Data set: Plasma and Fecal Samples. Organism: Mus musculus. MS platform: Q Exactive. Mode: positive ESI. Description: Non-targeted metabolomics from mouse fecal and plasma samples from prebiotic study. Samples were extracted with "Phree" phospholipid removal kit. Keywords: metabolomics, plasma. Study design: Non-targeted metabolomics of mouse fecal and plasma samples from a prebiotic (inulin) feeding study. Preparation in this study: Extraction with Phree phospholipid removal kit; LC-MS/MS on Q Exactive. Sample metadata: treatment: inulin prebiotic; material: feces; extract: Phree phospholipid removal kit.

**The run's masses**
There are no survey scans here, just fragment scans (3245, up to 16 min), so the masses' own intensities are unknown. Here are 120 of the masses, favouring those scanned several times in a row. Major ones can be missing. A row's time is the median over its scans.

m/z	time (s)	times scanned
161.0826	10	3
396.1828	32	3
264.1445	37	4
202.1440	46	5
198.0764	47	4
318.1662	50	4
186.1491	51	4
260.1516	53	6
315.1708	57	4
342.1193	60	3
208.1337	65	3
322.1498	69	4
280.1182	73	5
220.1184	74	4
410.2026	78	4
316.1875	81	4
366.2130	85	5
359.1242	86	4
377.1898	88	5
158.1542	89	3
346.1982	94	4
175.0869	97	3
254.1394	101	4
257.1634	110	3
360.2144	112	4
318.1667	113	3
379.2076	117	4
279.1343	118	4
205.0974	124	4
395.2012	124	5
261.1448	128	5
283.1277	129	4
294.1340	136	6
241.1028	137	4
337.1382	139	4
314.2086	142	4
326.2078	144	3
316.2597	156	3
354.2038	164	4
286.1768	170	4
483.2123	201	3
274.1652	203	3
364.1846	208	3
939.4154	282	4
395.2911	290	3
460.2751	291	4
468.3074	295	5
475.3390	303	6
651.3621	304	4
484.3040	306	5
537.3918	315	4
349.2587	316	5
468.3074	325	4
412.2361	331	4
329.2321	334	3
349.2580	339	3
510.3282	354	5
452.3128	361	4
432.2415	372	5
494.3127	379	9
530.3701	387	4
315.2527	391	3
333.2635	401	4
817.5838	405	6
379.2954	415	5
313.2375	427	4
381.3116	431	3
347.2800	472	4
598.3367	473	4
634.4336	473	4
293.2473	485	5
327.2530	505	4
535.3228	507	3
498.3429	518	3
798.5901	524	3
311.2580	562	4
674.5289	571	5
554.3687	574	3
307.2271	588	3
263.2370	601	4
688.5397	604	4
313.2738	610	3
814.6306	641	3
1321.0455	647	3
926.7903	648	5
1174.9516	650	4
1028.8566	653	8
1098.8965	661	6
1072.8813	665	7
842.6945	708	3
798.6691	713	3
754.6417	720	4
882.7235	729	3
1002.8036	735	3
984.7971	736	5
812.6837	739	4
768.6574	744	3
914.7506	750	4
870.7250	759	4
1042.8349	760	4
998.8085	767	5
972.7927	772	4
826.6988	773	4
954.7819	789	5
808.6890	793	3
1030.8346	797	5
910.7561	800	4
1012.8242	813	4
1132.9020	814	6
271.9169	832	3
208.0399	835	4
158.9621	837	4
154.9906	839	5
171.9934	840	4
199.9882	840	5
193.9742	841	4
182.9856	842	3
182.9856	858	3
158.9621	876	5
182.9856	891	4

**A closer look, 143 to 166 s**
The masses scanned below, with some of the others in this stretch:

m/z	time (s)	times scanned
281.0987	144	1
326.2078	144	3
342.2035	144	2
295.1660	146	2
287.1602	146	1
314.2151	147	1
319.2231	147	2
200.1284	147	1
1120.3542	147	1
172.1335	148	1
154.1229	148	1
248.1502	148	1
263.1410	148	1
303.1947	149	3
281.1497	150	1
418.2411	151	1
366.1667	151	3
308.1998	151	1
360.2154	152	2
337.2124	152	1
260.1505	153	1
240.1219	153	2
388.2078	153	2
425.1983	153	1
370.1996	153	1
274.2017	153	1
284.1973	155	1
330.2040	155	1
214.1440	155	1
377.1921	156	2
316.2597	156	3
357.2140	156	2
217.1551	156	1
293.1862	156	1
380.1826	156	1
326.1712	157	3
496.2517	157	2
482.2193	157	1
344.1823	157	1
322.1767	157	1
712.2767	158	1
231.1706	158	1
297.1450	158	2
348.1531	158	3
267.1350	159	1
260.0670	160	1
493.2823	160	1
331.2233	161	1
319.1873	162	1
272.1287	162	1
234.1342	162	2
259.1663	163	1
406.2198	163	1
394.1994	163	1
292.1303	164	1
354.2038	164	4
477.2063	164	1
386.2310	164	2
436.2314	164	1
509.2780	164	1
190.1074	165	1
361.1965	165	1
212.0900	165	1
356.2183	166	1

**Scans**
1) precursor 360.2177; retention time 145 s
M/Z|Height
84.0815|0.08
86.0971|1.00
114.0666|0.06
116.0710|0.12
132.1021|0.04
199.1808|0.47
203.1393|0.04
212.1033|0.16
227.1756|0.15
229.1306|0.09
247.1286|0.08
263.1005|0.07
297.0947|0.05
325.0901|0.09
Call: Tentative composition C21H30NO4+. This spectrum alone may not be enough to confirm it. Estimated probability 0.53.
Assigned peaks: 84.0815: C5H10N+; 86.0971: C5H12N+; 116.0710: C5H10NO2+; 132.1021: C6H14NO2+

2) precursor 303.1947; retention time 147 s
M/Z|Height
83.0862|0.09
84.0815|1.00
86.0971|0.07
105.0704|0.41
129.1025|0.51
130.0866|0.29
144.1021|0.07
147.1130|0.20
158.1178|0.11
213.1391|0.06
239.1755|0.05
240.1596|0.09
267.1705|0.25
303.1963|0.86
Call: Fragments with one fitting formula: 129.1025 C6H13N2O+, 105.0704 C8H9+, 86.0971 C5H12N+, 84.0815 C5H10N+, 83.0862 C6H11+.

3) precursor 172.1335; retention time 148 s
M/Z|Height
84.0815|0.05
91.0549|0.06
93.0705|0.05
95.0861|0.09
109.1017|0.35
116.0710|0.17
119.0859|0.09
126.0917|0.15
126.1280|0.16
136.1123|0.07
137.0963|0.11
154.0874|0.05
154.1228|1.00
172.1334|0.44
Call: Composition C9H18NO2+; not identified further. Estimated probability 1.00.
Assigned peaks: 84.0815: C5H10N+ (C4H8O2 lost); 91.0549: C7H7+; 93.0705: C7H9+; 95.0861: C7H11+ (C2H7NO2 lost); 109.1017: C8H13+ (CH5NO2 lost); 116.0710: C5H10NO2+ (C4H8 lost); 119.0859: C9H11+ (2 H2O + NH3 lost); 126.0917: C7H12NO+ (C2H6O lost); 126.1280: C8H16N+ (CH2O2 lost); 136.1123: C9H14N+ (2 H2O lost); 137.0963: C9H13O+ (H2O + NH3 lost); 154.1228: C9H16NO+ (H2O lost); 172.1334: C9H18NO2+ (precursor)

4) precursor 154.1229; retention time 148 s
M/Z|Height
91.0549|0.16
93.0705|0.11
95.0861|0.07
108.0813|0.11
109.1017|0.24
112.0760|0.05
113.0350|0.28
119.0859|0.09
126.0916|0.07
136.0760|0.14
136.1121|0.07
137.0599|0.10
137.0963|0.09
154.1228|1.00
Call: Composition C9H16NO+; not identified further. Estimated probability 1.00.
Assigned peaks: 91.0549: C7H7+; 93.0705: C7H9+ (C2H7NO lost); 95.0861: C7H11+ (C2H5NO lost); 108.0813: C7H10N+ (C2H6O lost); 109.1017: C8H13+ (CH3NO lost); 112.0760: C6H10NO+ (C3H6 lost); 119.0859: C9H11+ (H2O + NH3 lost); 126.0916: C7H12NO+ (C2H4 lost); 136.1121: C9H14N+ (H2O lost); 137.0963: C9H13O+ (NH3 lost); 154.1228: C9H16NO+ (precursor)
Structure candidates for C9H17NO2 [M+H-H2O]+, most likely first: gabapentin, NCC1(CC(=O)O)CCCCC1, p=0.18; 2-aminonon-5-enoic acid, CCCC=CCCC(N)C(=O)O, p=0.03; other, p=0.79

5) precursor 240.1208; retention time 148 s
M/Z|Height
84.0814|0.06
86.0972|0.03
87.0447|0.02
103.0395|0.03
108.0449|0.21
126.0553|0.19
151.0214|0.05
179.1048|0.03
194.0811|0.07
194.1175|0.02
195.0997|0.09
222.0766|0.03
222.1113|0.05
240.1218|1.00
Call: Composition C10H19NNaO4+; not identified further. This ion alone may not settle the call. Estimated probability 0.98.
Assigned peaks: 84.0814: C5H10N+; 86.0972: C5H12N+; 87.0447: C4H7O2+; 103.0395: C4H7O3+; 108.0449: C6H6NO+; 126.0553: C6H8NO2+; 179.1048: C9H16NaO2+ (CH3NO2 lost); 195.0997: C9H16NaO3+ (CH3NO lost); 222.1113: C10H17NNaO3+ (H2O lost); 240.1218: C10H19NNaO4+ (precursor)

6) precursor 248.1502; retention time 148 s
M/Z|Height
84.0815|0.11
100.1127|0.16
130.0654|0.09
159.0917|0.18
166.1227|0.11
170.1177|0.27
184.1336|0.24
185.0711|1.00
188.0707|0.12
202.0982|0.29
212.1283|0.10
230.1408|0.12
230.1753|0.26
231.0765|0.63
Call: Tentative composition C11H22NO5+. This scan alone may not settle the call.

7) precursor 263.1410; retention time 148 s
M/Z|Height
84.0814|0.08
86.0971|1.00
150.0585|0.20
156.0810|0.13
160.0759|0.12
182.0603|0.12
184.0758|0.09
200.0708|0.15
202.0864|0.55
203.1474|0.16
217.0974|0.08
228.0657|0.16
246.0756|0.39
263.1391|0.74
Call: Ion C14H19N2O3+, likely [M+H]+ of C14H18N2O3; structure open. Estimated probability 0.73.
Assigned peaks: 84.0814: C5H10N+; 86.0971: C5H12N+; 156.0810: C11H10N+; 160.0759: C10H10NO+; 182.0603: C12H8NO+; 184.0758: C12H10NO+; 200.0708: C12H10NO2+; 202.0864: C12H12NO2+ (C2H7NO lost); 217.0974: C12H13N2O2+ (C2H6O lost); 263.1391: C14H19N2O3+ (precursor)

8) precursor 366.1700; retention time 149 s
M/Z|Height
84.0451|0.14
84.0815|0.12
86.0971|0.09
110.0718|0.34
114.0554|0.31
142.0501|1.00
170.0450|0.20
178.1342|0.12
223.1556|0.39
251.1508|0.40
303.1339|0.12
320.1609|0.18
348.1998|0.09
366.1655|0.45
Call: Fragments with one fitting formula: 142.0501 C6H8NO3+, 114.0554 C5H8NO2+, 86.0971 C5H12N+, 84.0815 C5H10N+, 84.0451 C4H6NO+.

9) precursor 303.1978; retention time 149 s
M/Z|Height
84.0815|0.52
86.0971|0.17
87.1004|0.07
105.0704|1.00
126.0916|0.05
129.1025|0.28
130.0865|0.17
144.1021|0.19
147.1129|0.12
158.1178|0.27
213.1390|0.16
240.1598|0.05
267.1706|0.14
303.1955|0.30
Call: Fragments with one fitting formula: 105.0704 C8H9+, 86.0971 C5H12N+, 84.0815 C5H10N+.

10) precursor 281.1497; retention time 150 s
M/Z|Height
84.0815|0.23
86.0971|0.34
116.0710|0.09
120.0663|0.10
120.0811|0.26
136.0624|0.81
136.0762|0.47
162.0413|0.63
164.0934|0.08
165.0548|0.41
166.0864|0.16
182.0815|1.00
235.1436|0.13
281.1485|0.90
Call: Tentatively 2-(4-aminopentanoylamino)-3-(4-hydroxyphenyl)propanoic acid, CC(N)CCC(=O)NC(Cc1ccc(O)cc1)C(=O)O or a related isomer (C14H20N2O4, [M+H]+). Estimated probability 0.50.
Assigned peaks: 84.0815: C5H10N+; 86.0971: C5H12N+; 116.0710: C5H10NO2+; 120.0663: C4H10NO3+; 120.0811: C8H10N+; 136.0762: C8H10NO+; 165.0548: C9H9O3+; 166.0864: C9H12NO2+; 182.0815: C9H12NO3+ (C5H9NO lost); 235.1436: C13H19N2O2+ (CH2O2 lost); 281.1485: C14H21N2O4+ (precursor)

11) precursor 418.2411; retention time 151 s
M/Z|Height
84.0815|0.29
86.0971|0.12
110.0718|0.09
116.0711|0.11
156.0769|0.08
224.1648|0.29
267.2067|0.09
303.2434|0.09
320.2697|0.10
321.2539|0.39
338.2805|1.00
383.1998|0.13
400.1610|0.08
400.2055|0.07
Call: Fragments with one fitting formula: 156.0769 C6H10N3O2+, 116.0711 C5H10NO2+, 86.0971 C5H12N+, 84.0815 C5H10N+.

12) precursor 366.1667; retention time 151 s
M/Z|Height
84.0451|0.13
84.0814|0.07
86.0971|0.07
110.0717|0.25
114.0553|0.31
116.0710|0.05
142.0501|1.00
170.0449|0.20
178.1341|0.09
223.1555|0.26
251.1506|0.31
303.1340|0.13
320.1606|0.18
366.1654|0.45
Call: C17H24N3O6+ fits the precursor's mass; [M+H]+ of C17H23N3O6. Structure not assigned.
Assigned peaks: 84.0451: C4H6NO+; 84.0814: C5H10N+; 86.0971: C5H12N+; 110.0717: C5H8N3+; 114.0553: C5H8NO2+; 116.0710: C5H10NO2+; 142.0501: C6H8NO3+; 170.0449: C7H8NO4+; 178.1341: C10H16N3+; 303.1340: C16H19N2O4+ (CH5NO2 lost); 320.1606: C16H22N3O4+ (CH2O2 lost); 366.1654: C17H24N3O6+ (precursor)

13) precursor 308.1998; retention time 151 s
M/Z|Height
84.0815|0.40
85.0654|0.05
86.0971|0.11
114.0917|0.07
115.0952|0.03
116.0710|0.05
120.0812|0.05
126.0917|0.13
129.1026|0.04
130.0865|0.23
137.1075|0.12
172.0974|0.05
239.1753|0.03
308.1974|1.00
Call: Ion C16H26N3O3+, likely [M+H]+ of C16H25N3O3; structure open. Estimated probability 0.74.
Assigned peaks: 84.0815: C5H10N+; 85.0654: C5H9O+; 86.0971: C5H12N+; 114.0917: C6H12NO+; 116.0710: C5H10NO2+; 120.0812: C8H10N+; 126.0917: C7H12NO+; 129.1026: C6H13N2O+; 130.0865: C6H12NO2+; 137.1075: C8H13N2+; 172.0974: C8H14NO3+; 239.1753: C13H23N2O2+ (C3H3NO lost); 308.1974: C16H26N3O3+ (precursor)

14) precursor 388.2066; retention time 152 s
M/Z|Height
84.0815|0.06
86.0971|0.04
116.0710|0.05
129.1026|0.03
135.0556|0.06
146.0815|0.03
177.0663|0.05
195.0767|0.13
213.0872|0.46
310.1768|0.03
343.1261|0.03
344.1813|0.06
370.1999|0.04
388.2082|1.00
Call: Fragments with one fitting formula: 146.0815 C6H12NO3+, 129.1026 C6H13N2O+, 116.0710 C5H10NO2+, 86.0971 C5H12N+, 84.0815 C5H10N+. Ranked ion formulas (unconfirmed): C17H30N3O7+, score 0.31.

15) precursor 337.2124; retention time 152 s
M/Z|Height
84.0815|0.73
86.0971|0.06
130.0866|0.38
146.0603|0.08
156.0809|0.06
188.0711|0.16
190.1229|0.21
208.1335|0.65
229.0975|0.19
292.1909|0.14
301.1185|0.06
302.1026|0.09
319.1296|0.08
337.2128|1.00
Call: Tentative composition C18H29N2O4+. Estimated probability 0.68.
Assigned peaks: 84.0815: C5H10N+; 86.0971: C5H12N+; 130.0866: C6H12NO2+; 146.0603: C9H8NO+; 156.0809: C11H10N+; 190.1229: C12H16NO+; 208.1335: C12H18NO2+; 292.1909: C17H26NO3+ (CH3NO lost); 337.2128: C18H29N2O4+ (precursor)

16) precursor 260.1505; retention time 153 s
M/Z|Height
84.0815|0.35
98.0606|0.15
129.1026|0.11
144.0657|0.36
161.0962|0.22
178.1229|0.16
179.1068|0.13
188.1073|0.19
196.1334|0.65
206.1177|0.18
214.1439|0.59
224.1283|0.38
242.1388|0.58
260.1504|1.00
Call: Tentative composition C12H22NO5+. Estimated probability 0.64.
Assigned peaks: 84.0815: C5H10N+; 98.0606: C5H8NO+; 144.0657: C6H10NO3+; 161.0962: C11H13O+; 178.1229: C11H16NO+; 179.1068: C11H15O2+; 188.1073: C12H14NO+; 196.1334: C11H18NO2+ (CH2O2 + H2O lost); 206.1177: C12H16NO2+ (3 H2O lost); 214.1439: C11H20NO3+ (CH2O2 lost); 224.1283: C12H18NO3+ (2 H2O lost); 242.1388: C12H20NO4+ (H2O lost); 260.1504: C12H22NO5+ (precursor)

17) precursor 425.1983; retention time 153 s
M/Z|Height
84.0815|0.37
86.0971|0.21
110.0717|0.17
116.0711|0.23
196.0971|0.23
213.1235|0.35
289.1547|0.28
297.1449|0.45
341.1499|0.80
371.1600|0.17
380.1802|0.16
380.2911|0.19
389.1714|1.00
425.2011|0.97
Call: Fragments with one fitting formula: 116.0711 C5H10NO2+, 86.0971 C5H12N+, 84.0815 C5H10N+.

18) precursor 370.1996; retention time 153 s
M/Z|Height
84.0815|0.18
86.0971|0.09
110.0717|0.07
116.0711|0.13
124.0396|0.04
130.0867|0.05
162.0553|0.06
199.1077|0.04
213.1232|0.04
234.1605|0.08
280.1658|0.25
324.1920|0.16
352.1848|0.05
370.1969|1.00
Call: Fragments with one fitting formula: 130.0867 C6H12NO2+, 124.0396 C6H6NO2+, 116.0711 C5H10NO2+, 86.0971 C5H12N+, 84.0815 C5H10N+.

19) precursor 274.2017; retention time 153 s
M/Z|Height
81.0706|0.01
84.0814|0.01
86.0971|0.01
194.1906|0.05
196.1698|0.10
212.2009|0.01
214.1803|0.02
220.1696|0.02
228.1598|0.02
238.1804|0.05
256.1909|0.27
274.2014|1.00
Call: Ion C14H28NO4+, likely [M+H]+ of C14H27NO4; structure open. Estimated probability 0.94.
Assigned peaks: 194.1906: C13H24N+ (CH4O4 lost); 196.1698: C12H22NO+ (C2H6O3 lost); 212.2009: C13H26NO+ (CH2O3 lost); 214.1803: C12H24NO2+ (C2H4O2 lost); 220.1696: C14H22NO+ (3 H2O lost); 228.1598: C12H22NO3+ (C2H6O lost); 238.1804: C14H24NO2+ (2 H2O lost); 256.1909: C14H26NO3+ (H2O lost); 274.2014: C14H28NO4+ (precursor)

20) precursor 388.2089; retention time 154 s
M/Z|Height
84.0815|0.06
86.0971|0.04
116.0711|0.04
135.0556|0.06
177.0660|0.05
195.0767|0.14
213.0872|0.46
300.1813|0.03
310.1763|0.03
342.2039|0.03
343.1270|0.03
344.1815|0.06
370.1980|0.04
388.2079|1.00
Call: Tentative composition C17H30N3O7+. This ion alone may not settle the call. Estimated probability 0.54.
Assigned peaks: 84.0815: C5H10N+; 86.0971: C5H12N+; 116.0711: C5H10NO2+; 135.0556: C7H7N2O+; 177.0660: C9H9N2O2+; 195.0767: C9H11N2O3+; 213.0872: C9H13N2O4+; 300.1813: C15H26NO5+ (C2H4N2O2 lost); 310.1763: C15H24N3O4+ (C2H6O3 lost); 342.2039: C16H28N3O5+ (CH2O2 lost); 344.1815: C15H26N3O6+ (C2H4O lost); 370.1980: C17H28N3O6+ (H2O lost); 388.2079: C17H30N3O7+ (precursor)

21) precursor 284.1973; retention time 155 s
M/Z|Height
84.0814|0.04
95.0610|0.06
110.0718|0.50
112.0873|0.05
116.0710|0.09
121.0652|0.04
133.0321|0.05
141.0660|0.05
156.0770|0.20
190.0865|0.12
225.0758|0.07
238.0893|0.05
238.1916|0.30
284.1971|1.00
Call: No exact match. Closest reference: a known compound, CCCCCCCCC(=O)NC(Cc1c[nH]cn1)C(=O)O ([M+H]+ 296.1969), shifted by -12.0000 (-C). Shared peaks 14, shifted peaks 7. Ion C14H26N3O3+, neutral C14H25N3O3. The scaffold is a hypothesis.
Assigned peaks: 84.0814: C5H10N+; 95.0610: C5H7N2+; 110.0718: C5H8N3+; 112.0873: C5H10N3+; 116.0710: C5H10NO2+; 156.0770: C6H10N3O2+; 238.1916: C13H24N3O+ (CH2O2 lost); 284.1971: C14H26N3O3+ (precursor)

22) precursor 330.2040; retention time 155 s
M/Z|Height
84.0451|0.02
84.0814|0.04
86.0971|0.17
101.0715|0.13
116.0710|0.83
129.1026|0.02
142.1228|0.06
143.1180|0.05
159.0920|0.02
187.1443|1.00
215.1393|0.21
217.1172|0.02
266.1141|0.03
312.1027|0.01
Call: Ion C15H28N3O5+, likely [M+H]+ of C15H27N3O5; structure open. Estimated probability 0.98. Class: Carboxylic acids and derivatives.
Assigned peaks: 84.0814: C5H10N+; 86.0971: C5H12N+; 101.0715: C4H9N2O+; 116.0710: C5H10NO2+; 142.1228: C8H16NO+; 143.1180: C7H15N2O+; 187.1443: C9H19N2O2+; 215.1393: C10H19N2O3+
Structure candidates for C15H27N3O5 [M+H]+, most likely first: Thr-Ile-Pro, CCC(C)C(NC(=O)C(N)C(C)O)C(=O)N1CCCC1C(=O)O, p=0.17; Thr-Leu-Pro, CC(C)CC(NC(=O)C(N)C(C)O)C(=O)N1CCCC1C(=O)O, p=0.09; other, p=0.74

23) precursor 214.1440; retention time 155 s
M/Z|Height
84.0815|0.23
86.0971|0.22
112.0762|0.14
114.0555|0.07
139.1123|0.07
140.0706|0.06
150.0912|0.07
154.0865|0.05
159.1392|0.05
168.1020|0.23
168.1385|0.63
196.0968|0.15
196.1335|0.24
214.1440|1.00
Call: Composition C11H20NO3+; not identified further. Estimated probability 1.00.
Assigned peaks: 84.0815: C5H10N+; 86.0971: C5H12N+; 112.0762: C6H10NO+; 114.0555: C5H8NO2+; 139.1123: C9H15O+ (C2H5NO2 lost); 140.0706: C7H10NO2+ (C4H10O lost); 150.0912: C9H12NO+; 154.0865: C8H12NO2+ (C3H8O lost); 159.1392: C9H19O2+ (C2HNO lost); 168.1020: C9H14NO2+ (C2H6O lost); 168.1385: C10H18NO+ (CH2O2 lost); 196.1335: C11H18NO2+ (H2O lost); 214.1440: C11H20NO3+ (precursor)

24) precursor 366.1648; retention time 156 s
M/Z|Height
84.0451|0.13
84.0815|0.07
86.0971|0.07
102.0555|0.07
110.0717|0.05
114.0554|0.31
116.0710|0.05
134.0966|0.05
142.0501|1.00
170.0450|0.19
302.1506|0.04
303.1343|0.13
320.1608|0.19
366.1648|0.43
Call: Ion C15H25N3NaO6+, likely [M+Na]+ of C15H25N3O6; structure open. This ion alone may not settle the call. Estimated probability 0.84.
Assigned peaks: 84.0451: C4H6NO+; 84.0815: C5H10N+; 86.0971: C5H12N+; 102.0555: C4H8NO2+; 110.0717: C5H8N3+; 114.0554: C5H8NO2+; 116.0710: C5H10NO2+; 134.0966: C9H12N+; 142.0501: C6H8NO3+; 170.0450: C7H8NO4+; 366.1648: C15H25N3NaO6+ (precursor)

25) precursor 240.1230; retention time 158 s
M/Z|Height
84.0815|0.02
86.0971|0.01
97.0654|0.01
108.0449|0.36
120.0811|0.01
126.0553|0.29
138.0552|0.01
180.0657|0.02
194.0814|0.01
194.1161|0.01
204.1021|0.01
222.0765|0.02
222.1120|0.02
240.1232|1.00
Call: Ion C12H18NO4+, likely [M+H]+ of C12H17NO4; structure open. Estimated probability 0.97.
Assigned peaks: 84.0815: C5H10N+; 108.0449: C6H6NO+; 126.0553: C6H8NO2+; 180.0657: C9H10NO3+ (C3H8O lost); 222.1120: C12H16NO3+ (H2O lost); 240.1232: C12H18NO4+ (precursor)

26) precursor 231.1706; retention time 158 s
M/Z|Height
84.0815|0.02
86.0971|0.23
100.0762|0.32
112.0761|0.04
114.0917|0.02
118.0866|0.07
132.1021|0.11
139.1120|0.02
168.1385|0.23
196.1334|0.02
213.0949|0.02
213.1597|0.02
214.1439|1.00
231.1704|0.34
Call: Tentatively 2-(5-aminopentanoylamino)-4-methylpentanoic acid, CC(C)CC(NC(=O)CCCCN)C(=O)O or a related isomer (C11H22N2O3, [M+H]+). Estimated probability 0.64.
Assigned peaks: 86.0971: C5H12N+; 100.0762: C5H10NO+; 118.0866: C5H12NO2+; 132.1021: C6H14NO2+ (C5H9NO lost); 168.1385: C10H18NO+ (CH5NO2 lost); 214.1439: C11H20NO3+ (NH3 lost); 231.1704: C11H23N2O3+ (precursor)

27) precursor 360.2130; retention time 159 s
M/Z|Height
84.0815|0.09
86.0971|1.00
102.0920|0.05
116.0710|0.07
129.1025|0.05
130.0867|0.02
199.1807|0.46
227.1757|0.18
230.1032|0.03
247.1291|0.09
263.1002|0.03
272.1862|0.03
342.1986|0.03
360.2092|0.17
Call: Ion C16H30N3O6+, likely [M+H]+ of C16H29N3O6; structure open. Estimated probability 0.96.
Assigned peaks: 84.0815: C5H10N+; 86.0971: C5H12N+; 102.0920: C5H12NO+; 116.0710: C5H10NO2+; 129.1025: C6H13N2O+; 199.1807: C11H23N2O+; 227.1757: C12H23N2O2+; 247.1291: C10H19N2O5+
Structure candidates for C16H29N3O6 [M+H]+, most likely first: Ile-Ile-Asp, CCC(C)C(N)C(=O)NC(C(=O)NC(CC(=O)O)C(=O)O)C(C)CC, p=0.11; Ile-Leu-Asp, CCC(C)C(N)C(=O)NC(CC(C)C)C(=O)NC(CC(=O)O)C(=O)O, p=0.09; Leu-Ile-Asp, CCC(C)C(NC(=O)C(N)CC(C)C)C(=O)NC(CC(=O)O)C(=O)O, p=0.08; Leu-Leu-Asp, CC(C)CC(N)C(=O)NC(CC(C)C)C(=O)NC(CC(=O)O)C(=O)O, p=0.06; other, p=0.66

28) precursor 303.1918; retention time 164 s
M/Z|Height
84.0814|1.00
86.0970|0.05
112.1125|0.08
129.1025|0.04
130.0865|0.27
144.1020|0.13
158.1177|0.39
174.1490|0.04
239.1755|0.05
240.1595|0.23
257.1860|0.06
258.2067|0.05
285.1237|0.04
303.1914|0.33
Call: Ion C14H27N2O5+, likely [M+H]+ of C14H26N2O5; structure open. Estimated probability 0.95.
Assigned peaks: 84.0814: C5H10N+; 86.0970: C5H12N+; 112.1125: C7H14N+; 129.1025: C6H13N2O+; 130.0865: C6H12NO2+; 144.1020: C7H14NO2+; 158.1177: C8H16NO2+; 239.1755: C13H23N2O2+ (CH2O2 + H2O lost); 240.1595: C13H22NO3+ (CH5NO2 lost); 257.1860: C13H25N2O3+ (CH2O2 lost); 303.1914: C14H27N2O5+ (precursor)
Structure candidates for C14H26N2O5 [M+H]+, most likely first: 8-[[(5S)-5-amino-5-carboxypentyl]amino]-8-oxooctanoic acid, NC(CCCCNC(=O)CCCCCCC(=O)O)C(=O)O (in silico), p=0.07; 8-[[(1S)-5-amino-1-carboxypentyl]amino]-8-oxooctanoic acid, NCCCCC(NC(=O)CCCCCCC(=O)O)C(=O)O (in silico), p=0.06; other, p=0.87

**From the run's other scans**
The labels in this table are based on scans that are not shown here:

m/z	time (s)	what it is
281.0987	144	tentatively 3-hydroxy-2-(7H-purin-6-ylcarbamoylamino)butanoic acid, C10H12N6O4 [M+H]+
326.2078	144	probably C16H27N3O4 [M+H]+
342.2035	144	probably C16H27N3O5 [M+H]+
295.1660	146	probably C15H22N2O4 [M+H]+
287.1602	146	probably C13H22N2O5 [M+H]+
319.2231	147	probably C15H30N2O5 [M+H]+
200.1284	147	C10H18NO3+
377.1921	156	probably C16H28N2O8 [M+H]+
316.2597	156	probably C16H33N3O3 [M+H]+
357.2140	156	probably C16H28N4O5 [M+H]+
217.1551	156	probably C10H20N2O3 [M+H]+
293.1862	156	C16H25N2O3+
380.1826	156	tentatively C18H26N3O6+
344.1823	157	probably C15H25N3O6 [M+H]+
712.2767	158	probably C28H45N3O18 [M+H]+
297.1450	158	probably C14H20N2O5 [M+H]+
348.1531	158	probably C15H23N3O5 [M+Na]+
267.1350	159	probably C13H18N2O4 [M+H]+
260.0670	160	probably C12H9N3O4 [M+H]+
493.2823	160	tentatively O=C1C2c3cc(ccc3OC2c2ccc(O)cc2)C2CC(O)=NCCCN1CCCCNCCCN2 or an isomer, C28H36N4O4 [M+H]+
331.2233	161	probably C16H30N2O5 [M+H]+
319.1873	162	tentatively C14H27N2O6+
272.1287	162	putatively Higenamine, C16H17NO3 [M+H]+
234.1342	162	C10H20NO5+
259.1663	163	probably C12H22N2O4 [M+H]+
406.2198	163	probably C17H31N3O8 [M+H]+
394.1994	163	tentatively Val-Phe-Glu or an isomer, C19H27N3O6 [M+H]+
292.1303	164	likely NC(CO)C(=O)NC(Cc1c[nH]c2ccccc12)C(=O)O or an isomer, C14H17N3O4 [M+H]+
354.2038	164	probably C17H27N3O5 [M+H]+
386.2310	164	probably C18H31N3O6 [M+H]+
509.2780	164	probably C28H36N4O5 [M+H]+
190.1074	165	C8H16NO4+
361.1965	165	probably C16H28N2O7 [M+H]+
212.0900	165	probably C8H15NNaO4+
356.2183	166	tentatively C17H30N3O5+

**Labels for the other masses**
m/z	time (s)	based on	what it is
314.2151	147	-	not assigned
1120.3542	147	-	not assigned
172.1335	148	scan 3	C9H18NO2+
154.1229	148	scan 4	C9H16NO+
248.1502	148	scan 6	tentatively C11H22NO5+
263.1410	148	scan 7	probably C14H18N2O3 [M+H]+
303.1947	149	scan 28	probably C14H26N2O5 [M+H]+
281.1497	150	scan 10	tentatively 2-(4-aminopentanoylamino)-3-(4-hydroxyphenyl)propanoic acid or an isomer, C14H20N2O4 [M+H]+
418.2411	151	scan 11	not assigned
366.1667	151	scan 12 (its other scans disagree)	probably C17H23N3O6 [M+H]+
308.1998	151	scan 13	probably C16H25N3O3 [M+H]+
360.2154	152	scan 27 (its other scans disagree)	probably C16H29N3O6 [M+H]+
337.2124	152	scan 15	tentatively C18H29N2O4+
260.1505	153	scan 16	tentatively C12H22NO5+
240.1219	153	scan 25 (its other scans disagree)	probably C12H17NO4 [M+H]+
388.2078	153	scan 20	tentatively C17H30N3O7+
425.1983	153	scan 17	not assigned
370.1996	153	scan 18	not assigned
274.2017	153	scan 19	probably C14H27NO4 [M+H]+
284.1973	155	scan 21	probably C14H25N3O3 [M+H]+
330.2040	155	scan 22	probably C15H27N3O5 [M+H]+
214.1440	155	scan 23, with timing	probably [M+H-NH3]+ of the molecule that gives 231.1706 (C11H22N2O3)
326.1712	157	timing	probably [M+H]+ of the molecule that gives 348.1531 (C15H23N3O5)
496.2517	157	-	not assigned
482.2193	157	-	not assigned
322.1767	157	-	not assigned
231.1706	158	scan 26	tentatively 2-(5-aminopentanoylamino)-4-methylpentanoic acid or an isomer, C11H22N2O3 [M+H]+
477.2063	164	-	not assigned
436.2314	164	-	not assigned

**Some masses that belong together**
- At 158 s, 2 masses probably come from one molecule, tentatively 2-(5-aminopentanoylamino)-4-methylpentanoic acid or an isomer (C11H22N2O3): 231.1706 [M+H]+ and 214.1440 [M+H-NH3]+.
- At 158 s, 2 masses probably come from one molecule, C15H23N3O5: 348.1531 [M+Na]+ and 326.1712 [M+H]+.